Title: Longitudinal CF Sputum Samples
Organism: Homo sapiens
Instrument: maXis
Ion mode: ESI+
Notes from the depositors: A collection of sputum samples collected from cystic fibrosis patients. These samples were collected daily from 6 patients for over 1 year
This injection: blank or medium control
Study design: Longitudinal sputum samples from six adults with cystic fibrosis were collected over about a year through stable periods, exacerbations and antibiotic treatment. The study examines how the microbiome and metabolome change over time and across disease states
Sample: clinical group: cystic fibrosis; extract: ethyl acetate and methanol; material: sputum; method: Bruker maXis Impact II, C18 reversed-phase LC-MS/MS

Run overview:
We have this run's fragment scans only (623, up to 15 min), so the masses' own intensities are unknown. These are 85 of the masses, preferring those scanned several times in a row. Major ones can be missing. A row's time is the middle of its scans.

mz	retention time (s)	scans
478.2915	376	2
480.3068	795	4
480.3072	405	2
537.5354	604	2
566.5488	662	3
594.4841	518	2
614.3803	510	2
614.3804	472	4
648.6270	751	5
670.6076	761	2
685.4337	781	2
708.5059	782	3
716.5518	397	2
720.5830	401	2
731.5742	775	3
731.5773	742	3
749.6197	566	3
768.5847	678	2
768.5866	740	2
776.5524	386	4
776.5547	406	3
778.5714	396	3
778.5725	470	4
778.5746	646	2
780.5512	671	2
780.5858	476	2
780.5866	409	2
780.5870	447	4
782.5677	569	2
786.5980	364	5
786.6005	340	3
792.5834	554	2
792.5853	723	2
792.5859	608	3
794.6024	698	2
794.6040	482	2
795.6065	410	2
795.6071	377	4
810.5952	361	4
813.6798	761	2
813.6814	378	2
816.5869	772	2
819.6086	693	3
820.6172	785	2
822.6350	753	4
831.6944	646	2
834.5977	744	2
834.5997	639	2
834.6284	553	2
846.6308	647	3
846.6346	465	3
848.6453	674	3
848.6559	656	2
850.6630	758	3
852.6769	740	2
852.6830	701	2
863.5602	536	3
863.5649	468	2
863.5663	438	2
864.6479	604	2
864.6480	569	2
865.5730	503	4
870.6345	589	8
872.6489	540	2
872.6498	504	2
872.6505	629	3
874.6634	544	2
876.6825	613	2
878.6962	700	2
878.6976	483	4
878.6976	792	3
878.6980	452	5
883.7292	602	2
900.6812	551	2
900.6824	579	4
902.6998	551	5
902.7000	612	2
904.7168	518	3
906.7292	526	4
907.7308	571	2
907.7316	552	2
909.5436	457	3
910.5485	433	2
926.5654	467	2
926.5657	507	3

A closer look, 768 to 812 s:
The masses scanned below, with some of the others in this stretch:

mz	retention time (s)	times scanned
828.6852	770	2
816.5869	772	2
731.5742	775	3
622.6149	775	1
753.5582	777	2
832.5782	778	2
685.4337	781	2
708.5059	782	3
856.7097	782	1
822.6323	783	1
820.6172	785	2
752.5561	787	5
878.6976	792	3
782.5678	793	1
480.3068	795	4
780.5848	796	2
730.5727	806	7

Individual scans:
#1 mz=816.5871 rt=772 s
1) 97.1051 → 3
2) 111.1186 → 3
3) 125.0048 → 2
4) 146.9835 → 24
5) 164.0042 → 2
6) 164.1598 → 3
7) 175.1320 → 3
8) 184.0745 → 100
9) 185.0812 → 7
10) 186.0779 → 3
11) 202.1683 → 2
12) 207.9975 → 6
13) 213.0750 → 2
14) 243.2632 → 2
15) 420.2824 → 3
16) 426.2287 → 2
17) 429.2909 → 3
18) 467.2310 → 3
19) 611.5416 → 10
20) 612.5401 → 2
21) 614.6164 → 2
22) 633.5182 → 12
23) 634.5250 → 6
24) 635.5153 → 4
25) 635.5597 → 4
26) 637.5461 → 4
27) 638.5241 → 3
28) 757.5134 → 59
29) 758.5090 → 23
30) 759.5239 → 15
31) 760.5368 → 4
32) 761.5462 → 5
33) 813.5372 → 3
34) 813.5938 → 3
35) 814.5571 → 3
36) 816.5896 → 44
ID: Ion formula probably C46H84NNaO7P+. Estimated probability 0.66. Likely class: Glycerophospholipids.
Peak assignments: 146.9835 C4H4O4P+; 207.9975 C3H8NNaO6P+; 611.5416 C41H71O3+; 757.5134 C43H75NaO7P+ loss of C3H9N; 758.5090 C42H74NNaO7P+ loss of C4H10; 759.5239 C43H77NaO7P+ loss of C3H7N; 816.5896 C46H84NNaO7P+ (precursor)

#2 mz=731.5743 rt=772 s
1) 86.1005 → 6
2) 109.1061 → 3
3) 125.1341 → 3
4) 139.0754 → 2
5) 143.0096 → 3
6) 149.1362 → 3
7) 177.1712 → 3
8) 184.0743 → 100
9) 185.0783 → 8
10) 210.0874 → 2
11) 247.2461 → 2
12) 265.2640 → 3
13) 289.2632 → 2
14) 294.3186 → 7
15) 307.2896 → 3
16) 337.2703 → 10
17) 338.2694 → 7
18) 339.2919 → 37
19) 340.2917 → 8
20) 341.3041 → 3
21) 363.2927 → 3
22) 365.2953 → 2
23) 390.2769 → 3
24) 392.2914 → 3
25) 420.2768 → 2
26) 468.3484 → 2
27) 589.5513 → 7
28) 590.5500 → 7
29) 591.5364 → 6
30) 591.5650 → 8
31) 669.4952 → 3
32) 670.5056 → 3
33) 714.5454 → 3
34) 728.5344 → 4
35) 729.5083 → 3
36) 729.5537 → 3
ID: Ion formula probably C41H81NO7P+. Estimated probability 0.85. Likely class: Glycerophospholipids. What was isolated is the M+1 isotope of that ion.

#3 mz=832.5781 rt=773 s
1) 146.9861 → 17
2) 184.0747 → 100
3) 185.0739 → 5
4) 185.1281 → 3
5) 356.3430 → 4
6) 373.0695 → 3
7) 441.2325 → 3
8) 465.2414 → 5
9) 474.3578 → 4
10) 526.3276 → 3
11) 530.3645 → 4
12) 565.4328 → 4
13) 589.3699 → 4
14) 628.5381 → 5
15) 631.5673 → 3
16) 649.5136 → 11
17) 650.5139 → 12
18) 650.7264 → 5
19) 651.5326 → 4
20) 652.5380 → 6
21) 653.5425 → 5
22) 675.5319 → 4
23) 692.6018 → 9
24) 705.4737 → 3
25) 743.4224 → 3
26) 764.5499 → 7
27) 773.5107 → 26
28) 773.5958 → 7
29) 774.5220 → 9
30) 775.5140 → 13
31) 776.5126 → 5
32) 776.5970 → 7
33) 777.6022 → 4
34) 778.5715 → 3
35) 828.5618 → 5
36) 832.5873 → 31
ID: Probably PC 40:7, C48H82NO8P, as [M+H]+. Estimated probability 0.74.
Peak assignments: 465.2414 C25H38O6P+; 773.5107 C45H74O8P+ loss of C3H9N; 832.5873 C48H83NO8P+ (precursor)

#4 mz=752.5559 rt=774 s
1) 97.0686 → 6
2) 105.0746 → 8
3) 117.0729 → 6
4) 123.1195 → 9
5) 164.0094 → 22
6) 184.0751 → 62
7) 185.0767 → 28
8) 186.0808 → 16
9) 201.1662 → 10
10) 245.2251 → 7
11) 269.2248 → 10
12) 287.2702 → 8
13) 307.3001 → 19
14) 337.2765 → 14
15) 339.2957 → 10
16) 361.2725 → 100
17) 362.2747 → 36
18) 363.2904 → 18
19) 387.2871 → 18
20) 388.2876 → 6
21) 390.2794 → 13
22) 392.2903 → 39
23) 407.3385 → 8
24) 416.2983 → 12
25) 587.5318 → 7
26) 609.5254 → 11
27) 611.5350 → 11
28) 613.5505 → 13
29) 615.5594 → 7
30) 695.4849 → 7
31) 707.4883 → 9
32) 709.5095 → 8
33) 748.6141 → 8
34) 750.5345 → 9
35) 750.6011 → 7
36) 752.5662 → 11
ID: Ion formula probably C43H79NO7P+. Estimated probability 0.90. Likely class: Glycerophospholipids.
Peak assignments: 164.0094 C4H7NO4P+; 245.2251 C18H29+; 269.2248 C20H29+; 287.2702 C21H35+; 307.3001 C21H39O+; 361.2725 C23H37O3+; 363.2904 C23H39O3+; 387.2871 C25H39O3+; 390.2794 C27H36NO+; 611.5350 C41H71O3+; 709.5095 C41H74O7P+ loss of C2H5N

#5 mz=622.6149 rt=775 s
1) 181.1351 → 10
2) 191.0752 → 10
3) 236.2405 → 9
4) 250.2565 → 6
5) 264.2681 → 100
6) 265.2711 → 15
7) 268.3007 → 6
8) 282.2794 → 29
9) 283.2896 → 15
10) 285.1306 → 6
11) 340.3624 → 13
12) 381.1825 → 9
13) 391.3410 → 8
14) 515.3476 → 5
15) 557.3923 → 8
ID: Lipid: Cer 18:1;O2/22:0 (C40H79NO3, [M+H]+).
Peak assignments: 264.2681 C18H34N+; 268.3007 C18H38N+; 282.2794 C18H36NO+

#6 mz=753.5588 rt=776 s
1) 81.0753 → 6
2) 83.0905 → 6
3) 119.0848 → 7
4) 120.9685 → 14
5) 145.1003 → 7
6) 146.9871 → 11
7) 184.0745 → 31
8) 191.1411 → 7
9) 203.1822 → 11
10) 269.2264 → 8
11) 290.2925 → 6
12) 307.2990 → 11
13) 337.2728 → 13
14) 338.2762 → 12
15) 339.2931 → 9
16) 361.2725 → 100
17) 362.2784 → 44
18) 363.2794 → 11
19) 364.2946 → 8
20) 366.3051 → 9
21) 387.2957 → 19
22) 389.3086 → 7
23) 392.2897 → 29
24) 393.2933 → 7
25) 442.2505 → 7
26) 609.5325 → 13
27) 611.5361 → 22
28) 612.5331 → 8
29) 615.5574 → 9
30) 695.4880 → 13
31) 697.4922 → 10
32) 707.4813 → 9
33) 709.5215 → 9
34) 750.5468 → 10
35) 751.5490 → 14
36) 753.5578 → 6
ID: Ion formula probably C43H79NO7P+. What was isolated is the M+1 isotope of that ion. Estimated probability 0.77.

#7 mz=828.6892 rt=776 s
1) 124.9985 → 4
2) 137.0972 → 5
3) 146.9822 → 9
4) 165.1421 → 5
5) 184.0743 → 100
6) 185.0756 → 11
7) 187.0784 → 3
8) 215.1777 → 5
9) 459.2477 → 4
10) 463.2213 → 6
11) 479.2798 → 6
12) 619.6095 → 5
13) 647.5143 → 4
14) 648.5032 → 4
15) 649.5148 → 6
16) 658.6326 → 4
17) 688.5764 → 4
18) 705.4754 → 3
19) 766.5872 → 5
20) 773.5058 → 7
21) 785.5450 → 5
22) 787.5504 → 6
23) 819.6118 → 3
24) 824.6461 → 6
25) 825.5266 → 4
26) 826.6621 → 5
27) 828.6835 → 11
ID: Likely formula C48H94NO7P ([M+H]+, ion C48H95NO7P+). A better scan would help confirm this. Estimated probability 0.72.
Peak assignments: 124.9985 C2H6O4P+; 137.0972 C9H13O+; 215.1777 C16H23+; 649.5148 C36H74O7P+; 828.6835 C48H95NO7P+ (precursor)

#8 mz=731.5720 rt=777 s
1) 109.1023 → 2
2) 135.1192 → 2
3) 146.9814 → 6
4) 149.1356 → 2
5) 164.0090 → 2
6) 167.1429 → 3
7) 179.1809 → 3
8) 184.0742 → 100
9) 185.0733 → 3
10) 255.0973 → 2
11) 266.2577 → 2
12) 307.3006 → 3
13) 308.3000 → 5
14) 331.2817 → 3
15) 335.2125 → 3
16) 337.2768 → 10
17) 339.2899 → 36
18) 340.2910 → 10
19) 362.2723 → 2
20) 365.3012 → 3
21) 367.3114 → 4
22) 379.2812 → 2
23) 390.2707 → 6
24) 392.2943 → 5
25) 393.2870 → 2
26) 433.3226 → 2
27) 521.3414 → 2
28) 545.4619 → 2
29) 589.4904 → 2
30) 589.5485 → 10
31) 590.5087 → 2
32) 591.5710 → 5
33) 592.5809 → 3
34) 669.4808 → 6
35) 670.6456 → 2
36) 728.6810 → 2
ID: Ion formula probably C41H81NO7P+. What was isolated is the M+1 isotope of that ion. Estimated probability 0.57.

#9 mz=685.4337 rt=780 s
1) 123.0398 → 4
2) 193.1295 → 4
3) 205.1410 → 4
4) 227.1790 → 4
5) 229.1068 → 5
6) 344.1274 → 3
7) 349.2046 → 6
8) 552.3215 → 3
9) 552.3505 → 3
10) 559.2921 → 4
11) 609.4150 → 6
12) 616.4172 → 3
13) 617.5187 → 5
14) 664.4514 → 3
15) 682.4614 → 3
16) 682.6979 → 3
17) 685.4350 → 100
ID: Ion formula probably C42H63NaO4P+. This ion alone may not settle the call.

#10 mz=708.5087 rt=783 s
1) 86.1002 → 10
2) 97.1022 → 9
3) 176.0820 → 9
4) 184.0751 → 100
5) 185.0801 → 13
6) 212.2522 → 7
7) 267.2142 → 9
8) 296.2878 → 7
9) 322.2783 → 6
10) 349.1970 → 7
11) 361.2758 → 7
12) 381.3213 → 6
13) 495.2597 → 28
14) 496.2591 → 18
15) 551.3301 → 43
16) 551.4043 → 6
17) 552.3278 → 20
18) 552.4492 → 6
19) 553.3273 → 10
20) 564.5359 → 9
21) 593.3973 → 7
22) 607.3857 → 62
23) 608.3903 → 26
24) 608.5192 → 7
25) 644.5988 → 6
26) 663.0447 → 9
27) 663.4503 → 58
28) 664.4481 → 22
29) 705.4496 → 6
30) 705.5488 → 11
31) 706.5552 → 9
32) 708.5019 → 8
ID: Losses from the precursor: C2H7N to 663.4503. Small ions: 97.1022 C7H13+.

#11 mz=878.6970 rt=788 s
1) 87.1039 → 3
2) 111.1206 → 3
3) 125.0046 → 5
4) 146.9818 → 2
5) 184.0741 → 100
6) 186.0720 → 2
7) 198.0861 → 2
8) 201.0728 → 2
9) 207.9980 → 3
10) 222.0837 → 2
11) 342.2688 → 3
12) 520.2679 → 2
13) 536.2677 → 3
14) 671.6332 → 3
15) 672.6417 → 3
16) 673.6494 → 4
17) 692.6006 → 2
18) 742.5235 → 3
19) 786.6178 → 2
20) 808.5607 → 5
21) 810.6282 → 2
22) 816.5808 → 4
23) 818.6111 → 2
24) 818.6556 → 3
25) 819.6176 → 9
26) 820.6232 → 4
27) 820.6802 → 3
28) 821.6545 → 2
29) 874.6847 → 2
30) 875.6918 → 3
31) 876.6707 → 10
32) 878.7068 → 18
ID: Likely formula C52H96NO7P ([M+H]+, ion C52H97NO7P+). A better scan would help confirm this. Estimated probability 0.81.
Peak assignments: 819.6176 C49H88O7P+ loss of C3H9N; 820.6232 C48H87NO7P+ loss of C4H10; 878.7068 C52H97NO7P+ (precursor)

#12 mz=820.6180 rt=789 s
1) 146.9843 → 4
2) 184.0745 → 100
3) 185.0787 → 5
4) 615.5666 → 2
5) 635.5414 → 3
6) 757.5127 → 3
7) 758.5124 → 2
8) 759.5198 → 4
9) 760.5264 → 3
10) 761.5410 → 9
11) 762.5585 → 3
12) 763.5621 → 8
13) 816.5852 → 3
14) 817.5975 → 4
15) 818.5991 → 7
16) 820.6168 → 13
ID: A weak lead: PC O-40:6, C48H86NO7P, [M+H]+. A better scan would help confirm this. Estimated probability 0.66.
Peak assignments: 761.5410 C45H78O7P+ loss of C3H9N; 763.5621 C45H80O7P+ loss of C3H7N; 820.6168 C48H87NO7P+ (precursor)

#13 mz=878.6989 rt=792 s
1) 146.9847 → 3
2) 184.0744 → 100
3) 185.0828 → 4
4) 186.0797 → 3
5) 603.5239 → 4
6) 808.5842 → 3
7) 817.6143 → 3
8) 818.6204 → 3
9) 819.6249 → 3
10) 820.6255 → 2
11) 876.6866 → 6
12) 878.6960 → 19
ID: Likely formula C52H96NO7P ([M+H]+, ion C52H97NO7P+). Estimated probability 0.84.

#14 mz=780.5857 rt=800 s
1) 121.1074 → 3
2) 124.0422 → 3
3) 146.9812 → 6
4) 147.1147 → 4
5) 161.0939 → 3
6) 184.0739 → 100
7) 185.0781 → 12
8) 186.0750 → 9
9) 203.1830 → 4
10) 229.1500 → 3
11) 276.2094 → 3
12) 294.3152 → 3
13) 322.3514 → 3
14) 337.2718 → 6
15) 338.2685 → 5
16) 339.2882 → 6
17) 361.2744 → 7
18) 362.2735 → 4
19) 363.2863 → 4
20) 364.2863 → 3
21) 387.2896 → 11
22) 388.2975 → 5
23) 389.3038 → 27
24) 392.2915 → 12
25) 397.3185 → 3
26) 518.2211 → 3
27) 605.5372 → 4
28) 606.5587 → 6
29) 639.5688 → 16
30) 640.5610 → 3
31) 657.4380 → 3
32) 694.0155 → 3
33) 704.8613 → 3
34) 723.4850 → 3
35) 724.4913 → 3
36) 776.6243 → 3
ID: Ion formula probably C45H83NO7P+. Estimated probability 0.74. Likely class: Glycerophospholipids.
Peak assignments: 186.0750 C8H12NO4+; 337.2718 C21H37O3+; 338.2685 C20H36NO3+; 339.2882 C21H39O3+; 361.2744 C23H37O3+; 363.2863 C23H39O3+; 387.2896 C25H39O3+; 389.3038 C25H41O3+; 639.5688 C43H75O3+

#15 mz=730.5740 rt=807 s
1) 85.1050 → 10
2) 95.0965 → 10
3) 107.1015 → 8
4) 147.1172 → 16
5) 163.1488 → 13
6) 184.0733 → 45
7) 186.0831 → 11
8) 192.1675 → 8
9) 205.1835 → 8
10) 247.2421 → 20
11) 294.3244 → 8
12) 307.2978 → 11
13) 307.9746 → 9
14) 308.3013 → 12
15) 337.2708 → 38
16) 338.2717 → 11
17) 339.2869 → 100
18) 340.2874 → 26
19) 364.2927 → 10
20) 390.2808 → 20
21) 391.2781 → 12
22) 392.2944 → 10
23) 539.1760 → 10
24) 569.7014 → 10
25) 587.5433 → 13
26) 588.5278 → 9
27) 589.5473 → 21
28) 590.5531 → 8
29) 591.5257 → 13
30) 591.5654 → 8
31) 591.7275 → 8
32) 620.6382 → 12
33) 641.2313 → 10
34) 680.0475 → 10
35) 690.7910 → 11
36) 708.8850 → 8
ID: Ion formula probably C41H81NO7P+. Estimated probability 0.74. Likely class: Glycerophospholipids.
Peak assignments: 147.1172 C11H15+; 163.1488 C12H19+; 247.2421 C18H31+; 307.2978 C21H39O+; 337.2708 C21H37O3+; 339.2869 C21H39O3+; 587.5433 C39H71O3+

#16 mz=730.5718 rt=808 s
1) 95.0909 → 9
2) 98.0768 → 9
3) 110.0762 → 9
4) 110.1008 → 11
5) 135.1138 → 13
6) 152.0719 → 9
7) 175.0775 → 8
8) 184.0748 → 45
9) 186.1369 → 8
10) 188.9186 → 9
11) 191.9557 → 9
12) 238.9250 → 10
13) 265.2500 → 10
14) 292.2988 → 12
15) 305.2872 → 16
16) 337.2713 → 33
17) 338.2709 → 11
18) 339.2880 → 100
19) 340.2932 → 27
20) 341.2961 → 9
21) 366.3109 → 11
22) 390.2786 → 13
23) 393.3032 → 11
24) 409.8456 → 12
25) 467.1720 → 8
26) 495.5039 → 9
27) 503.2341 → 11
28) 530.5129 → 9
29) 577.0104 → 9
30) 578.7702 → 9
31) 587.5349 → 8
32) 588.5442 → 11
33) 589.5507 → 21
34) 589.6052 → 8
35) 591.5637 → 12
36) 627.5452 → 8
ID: Ion formula probably C41H81NO7P+. Estimated probability 0.74. Likely class: Glycerophospholipids.
Peak assignments: 265.2500 C18H33O+; 292.2988 C20H38N+; 337.2713 C21H37O3+; 338.2709 C20H36NO3+; 339.2880 C21H39O3+; 366.3109 C19H45NO3P+; 530.5129 C32H68NO4+; 588.5442 C35H75NO3P+; 589.5507 C39H73O3+; 627.5452 C38H76O4P+

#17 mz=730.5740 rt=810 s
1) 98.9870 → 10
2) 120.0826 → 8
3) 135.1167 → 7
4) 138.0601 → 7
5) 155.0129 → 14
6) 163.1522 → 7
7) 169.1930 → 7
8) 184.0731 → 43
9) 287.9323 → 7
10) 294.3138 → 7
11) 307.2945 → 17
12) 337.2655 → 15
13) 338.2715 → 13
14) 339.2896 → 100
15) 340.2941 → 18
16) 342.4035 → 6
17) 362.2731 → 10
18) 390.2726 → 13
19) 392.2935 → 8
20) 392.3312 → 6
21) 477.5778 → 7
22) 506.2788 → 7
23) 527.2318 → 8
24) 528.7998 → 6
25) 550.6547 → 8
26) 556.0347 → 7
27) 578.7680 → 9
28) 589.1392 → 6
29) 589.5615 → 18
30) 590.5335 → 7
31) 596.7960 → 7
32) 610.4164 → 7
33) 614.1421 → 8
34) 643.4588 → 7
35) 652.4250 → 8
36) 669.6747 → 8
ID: Ion formula probably C41H81NO7P+. Estimated probability 0.81. Likely class: Glycerophospholipids.
Peak assignments: 135.1167 C10H15+; 294.3138 C20H40N+; 339.2896 C21H39O3+; 390.2726 C20H41NO4P+; 589.5615 C36H78O3P+

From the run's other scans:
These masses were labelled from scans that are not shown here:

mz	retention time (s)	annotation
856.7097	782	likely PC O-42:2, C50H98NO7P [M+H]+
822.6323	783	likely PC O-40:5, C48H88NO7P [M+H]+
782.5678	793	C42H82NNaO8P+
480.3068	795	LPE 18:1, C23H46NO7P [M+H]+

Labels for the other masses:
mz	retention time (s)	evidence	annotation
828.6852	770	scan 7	probably C48H94NO7P [M+H]+
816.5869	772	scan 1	tentatively C46H84NNaO7P+
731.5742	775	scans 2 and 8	perhaps an isotope peak of C41H81NO7P+
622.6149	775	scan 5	Cer 18:1;O2/22:0, C40H79NO3 [M+H]+
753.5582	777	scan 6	perhaps an isotope peak of C43H79NO7P+
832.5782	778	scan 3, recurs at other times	likely PC 40:7, C48H82NO8P [M+H]+ (perhaps background, or a peak's tail)
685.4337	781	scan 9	tentatively C42H63NaO4P+
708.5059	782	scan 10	unlabelled
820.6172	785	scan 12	tentatively PC O-40:6, C48H86NO7P [M+H]+
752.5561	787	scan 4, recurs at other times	tentatively C43H79NO7P+ (perhaps background, or a peak's tail)
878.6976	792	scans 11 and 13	probably C52H96NO7P [M+H]+
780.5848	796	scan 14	tentatively C45H83NO7P+
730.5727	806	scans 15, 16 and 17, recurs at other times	tentatively C41H81NO7P+ (perhaps background, or a peak's tail)